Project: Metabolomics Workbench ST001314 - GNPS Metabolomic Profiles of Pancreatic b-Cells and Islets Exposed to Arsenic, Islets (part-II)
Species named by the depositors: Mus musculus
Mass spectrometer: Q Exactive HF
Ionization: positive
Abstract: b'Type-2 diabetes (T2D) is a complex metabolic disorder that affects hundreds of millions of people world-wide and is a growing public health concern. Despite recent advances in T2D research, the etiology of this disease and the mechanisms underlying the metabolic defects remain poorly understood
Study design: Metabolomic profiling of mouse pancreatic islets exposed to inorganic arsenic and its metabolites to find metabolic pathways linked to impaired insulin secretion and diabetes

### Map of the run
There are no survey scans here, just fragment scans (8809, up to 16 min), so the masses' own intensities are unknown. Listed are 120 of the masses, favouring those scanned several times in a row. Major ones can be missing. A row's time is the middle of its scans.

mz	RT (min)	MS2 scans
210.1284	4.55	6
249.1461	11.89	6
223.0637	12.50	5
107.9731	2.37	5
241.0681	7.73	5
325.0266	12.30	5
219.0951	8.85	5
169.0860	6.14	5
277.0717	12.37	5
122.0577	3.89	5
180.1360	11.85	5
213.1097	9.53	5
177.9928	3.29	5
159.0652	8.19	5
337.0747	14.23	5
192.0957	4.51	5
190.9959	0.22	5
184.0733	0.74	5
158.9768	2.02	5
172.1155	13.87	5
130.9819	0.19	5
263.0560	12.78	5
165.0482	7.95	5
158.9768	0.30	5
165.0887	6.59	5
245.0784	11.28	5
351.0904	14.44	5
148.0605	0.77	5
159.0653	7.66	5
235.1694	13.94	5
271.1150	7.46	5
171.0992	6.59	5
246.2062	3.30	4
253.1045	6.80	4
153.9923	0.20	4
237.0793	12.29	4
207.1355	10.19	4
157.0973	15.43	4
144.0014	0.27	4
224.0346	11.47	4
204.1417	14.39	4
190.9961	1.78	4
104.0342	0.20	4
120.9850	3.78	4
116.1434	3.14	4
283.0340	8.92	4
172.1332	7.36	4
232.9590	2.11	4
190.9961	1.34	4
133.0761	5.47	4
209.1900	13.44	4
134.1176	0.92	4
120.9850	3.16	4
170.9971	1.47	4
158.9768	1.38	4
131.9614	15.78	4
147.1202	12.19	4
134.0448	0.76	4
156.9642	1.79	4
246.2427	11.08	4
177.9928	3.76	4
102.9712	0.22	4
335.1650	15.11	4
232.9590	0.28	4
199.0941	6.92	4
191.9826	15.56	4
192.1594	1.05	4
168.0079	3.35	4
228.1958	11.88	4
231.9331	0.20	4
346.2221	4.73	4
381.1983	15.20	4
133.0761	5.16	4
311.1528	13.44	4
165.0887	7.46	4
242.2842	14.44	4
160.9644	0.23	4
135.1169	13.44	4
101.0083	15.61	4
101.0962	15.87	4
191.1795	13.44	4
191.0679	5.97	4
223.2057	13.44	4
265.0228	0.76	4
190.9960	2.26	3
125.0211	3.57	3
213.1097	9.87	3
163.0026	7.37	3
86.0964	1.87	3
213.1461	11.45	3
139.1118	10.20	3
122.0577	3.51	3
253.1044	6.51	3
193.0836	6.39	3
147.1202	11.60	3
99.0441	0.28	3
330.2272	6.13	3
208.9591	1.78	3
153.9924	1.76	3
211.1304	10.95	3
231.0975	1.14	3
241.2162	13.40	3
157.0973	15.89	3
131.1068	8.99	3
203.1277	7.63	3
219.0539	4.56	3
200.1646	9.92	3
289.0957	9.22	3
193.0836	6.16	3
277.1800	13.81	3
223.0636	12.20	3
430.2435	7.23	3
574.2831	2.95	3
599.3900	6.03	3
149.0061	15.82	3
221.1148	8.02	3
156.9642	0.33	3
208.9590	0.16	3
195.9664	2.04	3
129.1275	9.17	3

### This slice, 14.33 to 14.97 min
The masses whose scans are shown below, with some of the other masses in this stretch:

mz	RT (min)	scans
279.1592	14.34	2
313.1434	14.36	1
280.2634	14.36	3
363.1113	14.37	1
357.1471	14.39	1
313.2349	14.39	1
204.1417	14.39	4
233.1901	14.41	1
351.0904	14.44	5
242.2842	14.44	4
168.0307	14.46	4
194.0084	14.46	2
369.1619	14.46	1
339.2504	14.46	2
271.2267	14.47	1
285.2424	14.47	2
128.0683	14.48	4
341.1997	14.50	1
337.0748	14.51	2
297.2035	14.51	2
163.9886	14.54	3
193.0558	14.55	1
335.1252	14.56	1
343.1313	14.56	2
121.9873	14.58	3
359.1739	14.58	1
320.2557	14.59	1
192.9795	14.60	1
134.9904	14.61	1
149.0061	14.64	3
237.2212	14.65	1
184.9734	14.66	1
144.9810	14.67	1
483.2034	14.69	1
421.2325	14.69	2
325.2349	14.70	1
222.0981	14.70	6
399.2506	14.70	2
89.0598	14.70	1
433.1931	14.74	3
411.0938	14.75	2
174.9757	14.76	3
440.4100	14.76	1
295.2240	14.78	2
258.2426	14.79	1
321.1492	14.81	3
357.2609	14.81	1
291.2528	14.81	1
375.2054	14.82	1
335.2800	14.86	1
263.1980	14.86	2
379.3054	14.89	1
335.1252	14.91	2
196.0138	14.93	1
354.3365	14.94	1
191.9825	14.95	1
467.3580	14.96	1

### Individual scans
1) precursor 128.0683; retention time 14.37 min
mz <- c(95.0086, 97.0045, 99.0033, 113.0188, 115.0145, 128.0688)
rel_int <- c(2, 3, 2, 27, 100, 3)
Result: Ion formula C4H11NNaO2+; adduct and structure open. Another ion of the same compound would help confirm this. Some main peaks are unassigned, so the spectrum may be mixed.

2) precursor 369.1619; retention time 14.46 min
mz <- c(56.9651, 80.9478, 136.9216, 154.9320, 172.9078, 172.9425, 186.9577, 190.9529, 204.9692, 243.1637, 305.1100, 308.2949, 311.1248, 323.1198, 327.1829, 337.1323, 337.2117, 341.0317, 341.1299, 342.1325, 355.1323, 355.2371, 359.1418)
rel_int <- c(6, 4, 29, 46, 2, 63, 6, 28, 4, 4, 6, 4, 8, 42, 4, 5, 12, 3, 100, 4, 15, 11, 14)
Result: Neutral losses: C2H4 to 341.1299, C2H6O to 323.1198.

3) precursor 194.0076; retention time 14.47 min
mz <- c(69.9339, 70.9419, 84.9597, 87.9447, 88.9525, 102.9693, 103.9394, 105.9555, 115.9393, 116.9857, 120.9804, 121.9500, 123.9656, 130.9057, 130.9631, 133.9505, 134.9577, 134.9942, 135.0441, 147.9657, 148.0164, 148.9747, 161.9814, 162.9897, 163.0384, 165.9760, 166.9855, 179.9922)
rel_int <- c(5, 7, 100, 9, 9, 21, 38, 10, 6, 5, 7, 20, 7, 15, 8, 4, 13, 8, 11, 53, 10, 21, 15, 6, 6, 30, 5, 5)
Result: Reads as inorganic or metal-containing ion. Estimated probability 0.80.

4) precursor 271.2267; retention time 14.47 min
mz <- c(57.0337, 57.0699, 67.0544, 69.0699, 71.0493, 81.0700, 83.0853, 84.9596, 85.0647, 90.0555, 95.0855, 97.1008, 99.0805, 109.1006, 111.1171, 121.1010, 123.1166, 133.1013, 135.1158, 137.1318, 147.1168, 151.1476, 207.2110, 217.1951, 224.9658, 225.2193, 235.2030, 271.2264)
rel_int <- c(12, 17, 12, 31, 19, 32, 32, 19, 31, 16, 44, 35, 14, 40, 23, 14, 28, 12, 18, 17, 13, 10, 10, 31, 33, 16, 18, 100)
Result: Neutral losses: 3 H2O to 217.1951, CH2O2 + H2O to 207.2110. Fragment formulas: 109.1006 C8H13+, 97.1008 C7H13+, 95.0855 C7H11+, 81.0700 C6H9+. Ion C16H31O3+, likely [M+H]+ of C16H30O3; structure open. Estimated probability 0.88.

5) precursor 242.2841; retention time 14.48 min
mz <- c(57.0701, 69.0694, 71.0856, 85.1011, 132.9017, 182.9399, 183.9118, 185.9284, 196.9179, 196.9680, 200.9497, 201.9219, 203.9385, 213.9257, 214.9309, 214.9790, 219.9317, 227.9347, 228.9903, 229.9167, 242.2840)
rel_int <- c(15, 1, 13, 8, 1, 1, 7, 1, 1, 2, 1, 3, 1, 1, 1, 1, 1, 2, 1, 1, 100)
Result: Ion formula C16H36N+; adduct and structure open. This scan alone may not settle the call. Estimated probability 0.98.

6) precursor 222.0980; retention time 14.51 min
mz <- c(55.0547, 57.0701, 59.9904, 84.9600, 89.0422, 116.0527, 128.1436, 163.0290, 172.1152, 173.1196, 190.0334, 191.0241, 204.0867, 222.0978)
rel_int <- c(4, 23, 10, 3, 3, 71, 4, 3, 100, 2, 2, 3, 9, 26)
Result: Assigned ions: 172.1152 C9H18NS+, 116.0527 C5H10NS+, 59.9904 CH2NS+, 57.0701 C4H9+. [M+H]+ of C9H19NOS2; best candidate, uncertain: hydroxy N,N-dibutylcarbamodithioate, CCCCN(CCCC)C(=S)SO. Estimated probability 0.60. Class: Organonitrogen compounds.
Candidates for C9H19NOS2 [M+H]+, with the chance of each: hydroxy N,N-dibutylcarbamodithioate, CCCCN(CCCC)C(=S)SO, p=0.60; not listed, p=0.40

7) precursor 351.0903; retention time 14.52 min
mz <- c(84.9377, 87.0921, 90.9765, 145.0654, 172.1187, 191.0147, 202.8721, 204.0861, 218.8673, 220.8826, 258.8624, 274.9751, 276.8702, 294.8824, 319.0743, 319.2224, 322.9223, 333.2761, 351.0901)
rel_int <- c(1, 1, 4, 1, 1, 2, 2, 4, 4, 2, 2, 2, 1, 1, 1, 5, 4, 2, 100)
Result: No confident match or formula.

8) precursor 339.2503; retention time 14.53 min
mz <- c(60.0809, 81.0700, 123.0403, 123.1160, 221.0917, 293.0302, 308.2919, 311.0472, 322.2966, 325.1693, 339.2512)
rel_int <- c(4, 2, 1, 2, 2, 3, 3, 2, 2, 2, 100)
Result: Best ion formula, uncertain: C18H36NaO4+. Another ion of the same compound would help confirm this.

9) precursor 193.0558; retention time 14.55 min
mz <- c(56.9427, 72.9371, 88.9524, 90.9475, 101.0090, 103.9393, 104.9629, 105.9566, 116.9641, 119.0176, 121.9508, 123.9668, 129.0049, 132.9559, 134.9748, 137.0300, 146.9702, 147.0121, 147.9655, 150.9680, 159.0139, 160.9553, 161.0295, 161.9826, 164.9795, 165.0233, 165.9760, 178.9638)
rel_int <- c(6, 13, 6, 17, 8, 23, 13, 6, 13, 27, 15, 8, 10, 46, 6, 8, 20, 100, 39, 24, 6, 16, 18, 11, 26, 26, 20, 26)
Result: Neutral losses: C2H4 to 165.0233, CH4O to 161.0295.

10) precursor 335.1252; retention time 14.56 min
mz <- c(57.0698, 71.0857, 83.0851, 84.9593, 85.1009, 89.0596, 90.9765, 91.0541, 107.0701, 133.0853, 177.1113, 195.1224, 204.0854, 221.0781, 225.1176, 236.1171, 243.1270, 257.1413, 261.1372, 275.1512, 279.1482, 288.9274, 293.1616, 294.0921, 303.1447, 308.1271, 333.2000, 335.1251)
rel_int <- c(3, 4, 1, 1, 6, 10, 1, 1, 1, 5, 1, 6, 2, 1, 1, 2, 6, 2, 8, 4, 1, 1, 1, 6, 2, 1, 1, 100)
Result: Unassigned.

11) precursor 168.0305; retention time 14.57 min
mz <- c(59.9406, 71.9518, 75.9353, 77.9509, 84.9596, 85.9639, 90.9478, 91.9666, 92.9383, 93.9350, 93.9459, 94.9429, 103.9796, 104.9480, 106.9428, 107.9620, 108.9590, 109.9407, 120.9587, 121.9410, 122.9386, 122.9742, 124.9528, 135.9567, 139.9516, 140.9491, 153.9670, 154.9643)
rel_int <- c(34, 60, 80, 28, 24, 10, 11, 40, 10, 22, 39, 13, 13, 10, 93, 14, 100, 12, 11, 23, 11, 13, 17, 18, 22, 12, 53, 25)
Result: Reads as inorganic or metal-containing ion. Estimated probability 0.80.

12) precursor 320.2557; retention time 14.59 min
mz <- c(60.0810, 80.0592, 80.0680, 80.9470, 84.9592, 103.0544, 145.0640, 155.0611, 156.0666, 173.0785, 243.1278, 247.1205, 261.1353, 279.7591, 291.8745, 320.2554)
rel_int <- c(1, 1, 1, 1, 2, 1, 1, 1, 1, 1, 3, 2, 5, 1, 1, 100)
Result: Unassigned.

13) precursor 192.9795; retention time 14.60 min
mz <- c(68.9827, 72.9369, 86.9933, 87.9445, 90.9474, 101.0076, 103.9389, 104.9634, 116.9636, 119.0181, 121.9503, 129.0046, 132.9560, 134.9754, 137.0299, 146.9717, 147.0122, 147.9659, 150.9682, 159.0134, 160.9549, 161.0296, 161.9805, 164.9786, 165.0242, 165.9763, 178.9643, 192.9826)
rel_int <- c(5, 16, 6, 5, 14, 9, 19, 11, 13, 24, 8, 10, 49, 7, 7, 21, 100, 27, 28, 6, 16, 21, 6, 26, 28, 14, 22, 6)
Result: Reads as inorganic or metal-containing ion. Estimated probability 0.80.

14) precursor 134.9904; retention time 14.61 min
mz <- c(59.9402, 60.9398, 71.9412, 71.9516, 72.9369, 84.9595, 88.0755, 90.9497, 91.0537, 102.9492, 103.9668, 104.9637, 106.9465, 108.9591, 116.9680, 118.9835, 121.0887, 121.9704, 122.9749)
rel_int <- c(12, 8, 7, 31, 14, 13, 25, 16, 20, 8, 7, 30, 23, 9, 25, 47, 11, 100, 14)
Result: Reads as inorganic or metal-containing ion. Estimated probability 0.80.

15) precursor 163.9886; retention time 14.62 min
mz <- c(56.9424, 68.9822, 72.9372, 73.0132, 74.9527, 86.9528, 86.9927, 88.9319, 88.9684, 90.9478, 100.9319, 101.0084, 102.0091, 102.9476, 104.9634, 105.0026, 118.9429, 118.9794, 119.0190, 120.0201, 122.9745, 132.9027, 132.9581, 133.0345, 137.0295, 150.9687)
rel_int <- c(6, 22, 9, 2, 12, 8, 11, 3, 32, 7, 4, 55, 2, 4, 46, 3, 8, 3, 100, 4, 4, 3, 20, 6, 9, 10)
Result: Reads as inorganic or metal-containing ion. Estimated probability 0.80.

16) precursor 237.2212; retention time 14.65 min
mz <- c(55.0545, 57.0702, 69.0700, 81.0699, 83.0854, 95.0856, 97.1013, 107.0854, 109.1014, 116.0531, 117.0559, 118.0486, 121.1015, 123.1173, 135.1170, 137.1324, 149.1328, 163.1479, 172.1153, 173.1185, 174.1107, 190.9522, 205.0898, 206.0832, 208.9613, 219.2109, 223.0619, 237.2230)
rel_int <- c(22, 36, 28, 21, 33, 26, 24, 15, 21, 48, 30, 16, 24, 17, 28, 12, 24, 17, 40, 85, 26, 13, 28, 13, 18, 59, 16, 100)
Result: Neutral losses: H2O to 219.2109.

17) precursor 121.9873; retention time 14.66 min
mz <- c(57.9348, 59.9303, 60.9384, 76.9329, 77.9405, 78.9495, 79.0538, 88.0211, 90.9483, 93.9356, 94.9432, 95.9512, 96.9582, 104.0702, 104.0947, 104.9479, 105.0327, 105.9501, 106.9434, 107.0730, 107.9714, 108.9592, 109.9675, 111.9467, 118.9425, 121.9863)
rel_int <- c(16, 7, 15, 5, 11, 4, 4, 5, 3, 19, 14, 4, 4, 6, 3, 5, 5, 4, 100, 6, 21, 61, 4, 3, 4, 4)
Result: Reads as inorganic or metal-containing ion. Estimated probability 0.80.

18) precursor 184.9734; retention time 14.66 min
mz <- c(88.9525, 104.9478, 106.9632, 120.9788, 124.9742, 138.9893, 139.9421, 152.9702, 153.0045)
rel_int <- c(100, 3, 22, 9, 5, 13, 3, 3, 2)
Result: Reads as inorganic or metal-containing ion. Estimated probability 0.80.

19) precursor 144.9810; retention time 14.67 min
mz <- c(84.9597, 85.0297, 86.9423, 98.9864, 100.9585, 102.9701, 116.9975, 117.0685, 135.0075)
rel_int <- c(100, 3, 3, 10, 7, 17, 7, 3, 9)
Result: Reads as inorganic or metal-containing ion. Estimated probability 0.80.

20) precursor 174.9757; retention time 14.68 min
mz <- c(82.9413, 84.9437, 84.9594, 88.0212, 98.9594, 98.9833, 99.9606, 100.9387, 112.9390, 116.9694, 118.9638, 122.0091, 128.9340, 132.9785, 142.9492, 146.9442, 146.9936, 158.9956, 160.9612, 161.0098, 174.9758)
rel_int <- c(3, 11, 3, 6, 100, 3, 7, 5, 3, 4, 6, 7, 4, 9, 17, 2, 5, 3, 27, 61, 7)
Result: Reads as inorganic or metal-containing ion. Estimated probability 0.80.

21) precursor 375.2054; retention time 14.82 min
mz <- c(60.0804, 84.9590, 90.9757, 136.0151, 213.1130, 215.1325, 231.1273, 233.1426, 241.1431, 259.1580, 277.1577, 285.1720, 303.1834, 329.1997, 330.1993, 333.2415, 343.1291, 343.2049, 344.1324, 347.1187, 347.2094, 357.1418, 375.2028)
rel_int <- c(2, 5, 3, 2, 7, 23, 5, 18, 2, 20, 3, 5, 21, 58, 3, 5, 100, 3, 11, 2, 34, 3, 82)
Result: Neutral losses: CO to 347.2094, CH2O2 to 329.1997.

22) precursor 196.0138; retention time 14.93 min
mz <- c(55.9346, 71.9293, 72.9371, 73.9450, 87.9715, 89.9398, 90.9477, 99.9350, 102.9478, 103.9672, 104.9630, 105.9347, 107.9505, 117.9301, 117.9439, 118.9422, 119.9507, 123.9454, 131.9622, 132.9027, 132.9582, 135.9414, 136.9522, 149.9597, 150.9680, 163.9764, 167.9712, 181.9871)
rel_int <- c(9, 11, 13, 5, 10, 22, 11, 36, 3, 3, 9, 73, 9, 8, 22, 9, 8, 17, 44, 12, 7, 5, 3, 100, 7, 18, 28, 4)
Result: Reads as inorganic or metal-containing ion. Estimated probability 0.80.

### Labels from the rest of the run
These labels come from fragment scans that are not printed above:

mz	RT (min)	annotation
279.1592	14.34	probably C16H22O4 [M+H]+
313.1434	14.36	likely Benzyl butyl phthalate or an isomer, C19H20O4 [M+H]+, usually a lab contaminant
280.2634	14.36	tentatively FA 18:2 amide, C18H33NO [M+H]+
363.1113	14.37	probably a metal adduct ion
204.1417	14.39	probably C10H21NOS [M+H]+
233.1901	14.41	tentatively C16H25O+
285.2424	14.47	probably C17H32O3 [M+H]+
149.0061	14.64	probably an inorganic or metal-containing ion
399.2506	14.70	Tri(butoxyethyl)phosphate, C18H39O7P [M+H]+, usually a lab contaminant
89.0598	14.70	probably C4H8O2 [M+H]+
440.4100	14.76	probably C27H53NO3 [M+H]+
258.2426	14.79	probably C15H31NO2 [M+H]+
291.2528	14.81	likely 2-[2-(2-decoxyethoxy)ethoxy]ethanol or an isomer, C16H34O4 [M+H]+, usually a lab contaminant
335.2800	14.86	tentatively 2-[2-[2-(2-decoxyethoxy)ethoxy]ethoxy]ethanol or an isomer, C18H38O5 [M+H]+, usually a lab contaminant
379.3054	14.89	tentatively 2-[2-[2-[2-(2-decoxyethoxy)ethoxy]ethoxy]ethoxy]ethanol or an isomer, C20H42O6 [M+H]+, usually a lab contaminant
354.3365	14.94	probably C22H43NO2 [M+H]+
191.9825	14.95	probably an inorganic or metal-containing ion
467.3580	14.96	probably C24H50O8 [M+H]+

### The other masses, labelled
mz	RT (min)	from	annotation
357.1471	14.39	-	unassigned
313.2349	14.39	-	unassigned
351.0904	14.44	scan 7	unassigned
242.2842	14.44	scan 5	probably C16H36N+
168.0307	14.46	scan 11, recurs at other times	probably an inorganic or metal-containing ion (perhaps background, or a peak's tail)
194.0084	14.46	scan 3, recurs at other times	probably an inorganic or metal-containing ion (perhaps background, or a peak's tail)
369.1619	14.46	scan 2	unassigned
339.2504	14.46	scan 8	tentatively C18H36NaO4+
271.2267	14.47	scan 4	probably C16H30O3 [M+H]+
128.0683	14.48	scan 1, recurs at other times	probably C4H11NNaO2+ (the spectrum may be mixed) (perhaps background, or a peak's tail)
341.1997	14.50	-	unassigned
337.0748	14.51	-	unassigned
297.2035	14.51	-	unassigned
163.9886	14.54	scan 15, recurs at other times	probably an inorganic or metal-containing ion (perhaps background, or a peak's tail)
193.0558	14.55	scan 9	unassigned
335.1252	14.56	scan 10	unassigned
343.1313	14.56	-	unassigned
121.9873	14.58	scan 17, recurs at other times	probably an inorganic or metal-containing ion (perhaps background, or a peak's tail)
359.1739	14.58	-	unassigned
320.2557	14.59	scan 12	unassigned
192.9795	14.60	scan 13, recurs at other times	probably an inorganic or metal-containing ion (perhaps background, or a peak's tail)
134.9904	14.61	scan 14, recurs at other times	probably an inorganic or metal-containing ion (perhaps background, or a peak's tail)
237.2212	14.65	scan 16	unassigned
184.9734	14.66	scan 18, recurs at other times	probably an inorganic or metal-containing ion (perhaps background, or a peak's tail)
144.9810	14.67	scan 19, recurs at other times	probably an inorganic or metal-containing ion (perhaps background, or a peak's tail)
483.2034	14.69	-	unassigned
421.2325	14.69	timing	probably [M+Na]+ of the molecule that gives 399.2506 (Tri(butoxyethyl)phosphate), usually a lab contaminant
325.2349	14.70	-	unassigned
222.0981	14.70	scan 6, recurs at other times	tentatively hydroxy N,N-dibutylcarbamodithioate, C9H19NOS2 [M+H]+, usually a lab contaminant (perhaps background, or a peak's tail)
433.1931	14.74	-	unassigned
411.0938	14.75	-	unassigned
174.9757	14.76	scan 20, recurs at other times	probably an inorganic or metal-containing ion (perhaps background, or a peak's tail)
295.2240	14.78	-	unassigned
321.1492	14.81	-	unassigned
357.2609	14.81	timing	probably [M+Na]+ of the molecule that gives 335.2800 (C18H38O5), usually a lab contaminant
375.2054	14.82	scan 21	unassigned
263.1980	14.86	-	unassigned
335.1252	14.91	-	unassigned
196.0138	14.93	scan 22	probably an inorganic or metal-containing ion

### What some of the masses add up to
- At 14.70 min, 2 masses probably come from one molecule, Tri(butoxyethyl)phosphate (C18H39O7P), usually a lab contaminant: 399.2506 [M+H]+ and 421.2325 [M+Na]+.
- At 14.86 min, 2 masses probably come from one molecule, tentatively 2-[2-[2-(2-decoxyethoxy)ethoxy]ethoxy]ethanol or an isomer (C18H38O5), usually a lab contaminant: 335.2800 [M+H]+ and 357.2609 [M+Na]+.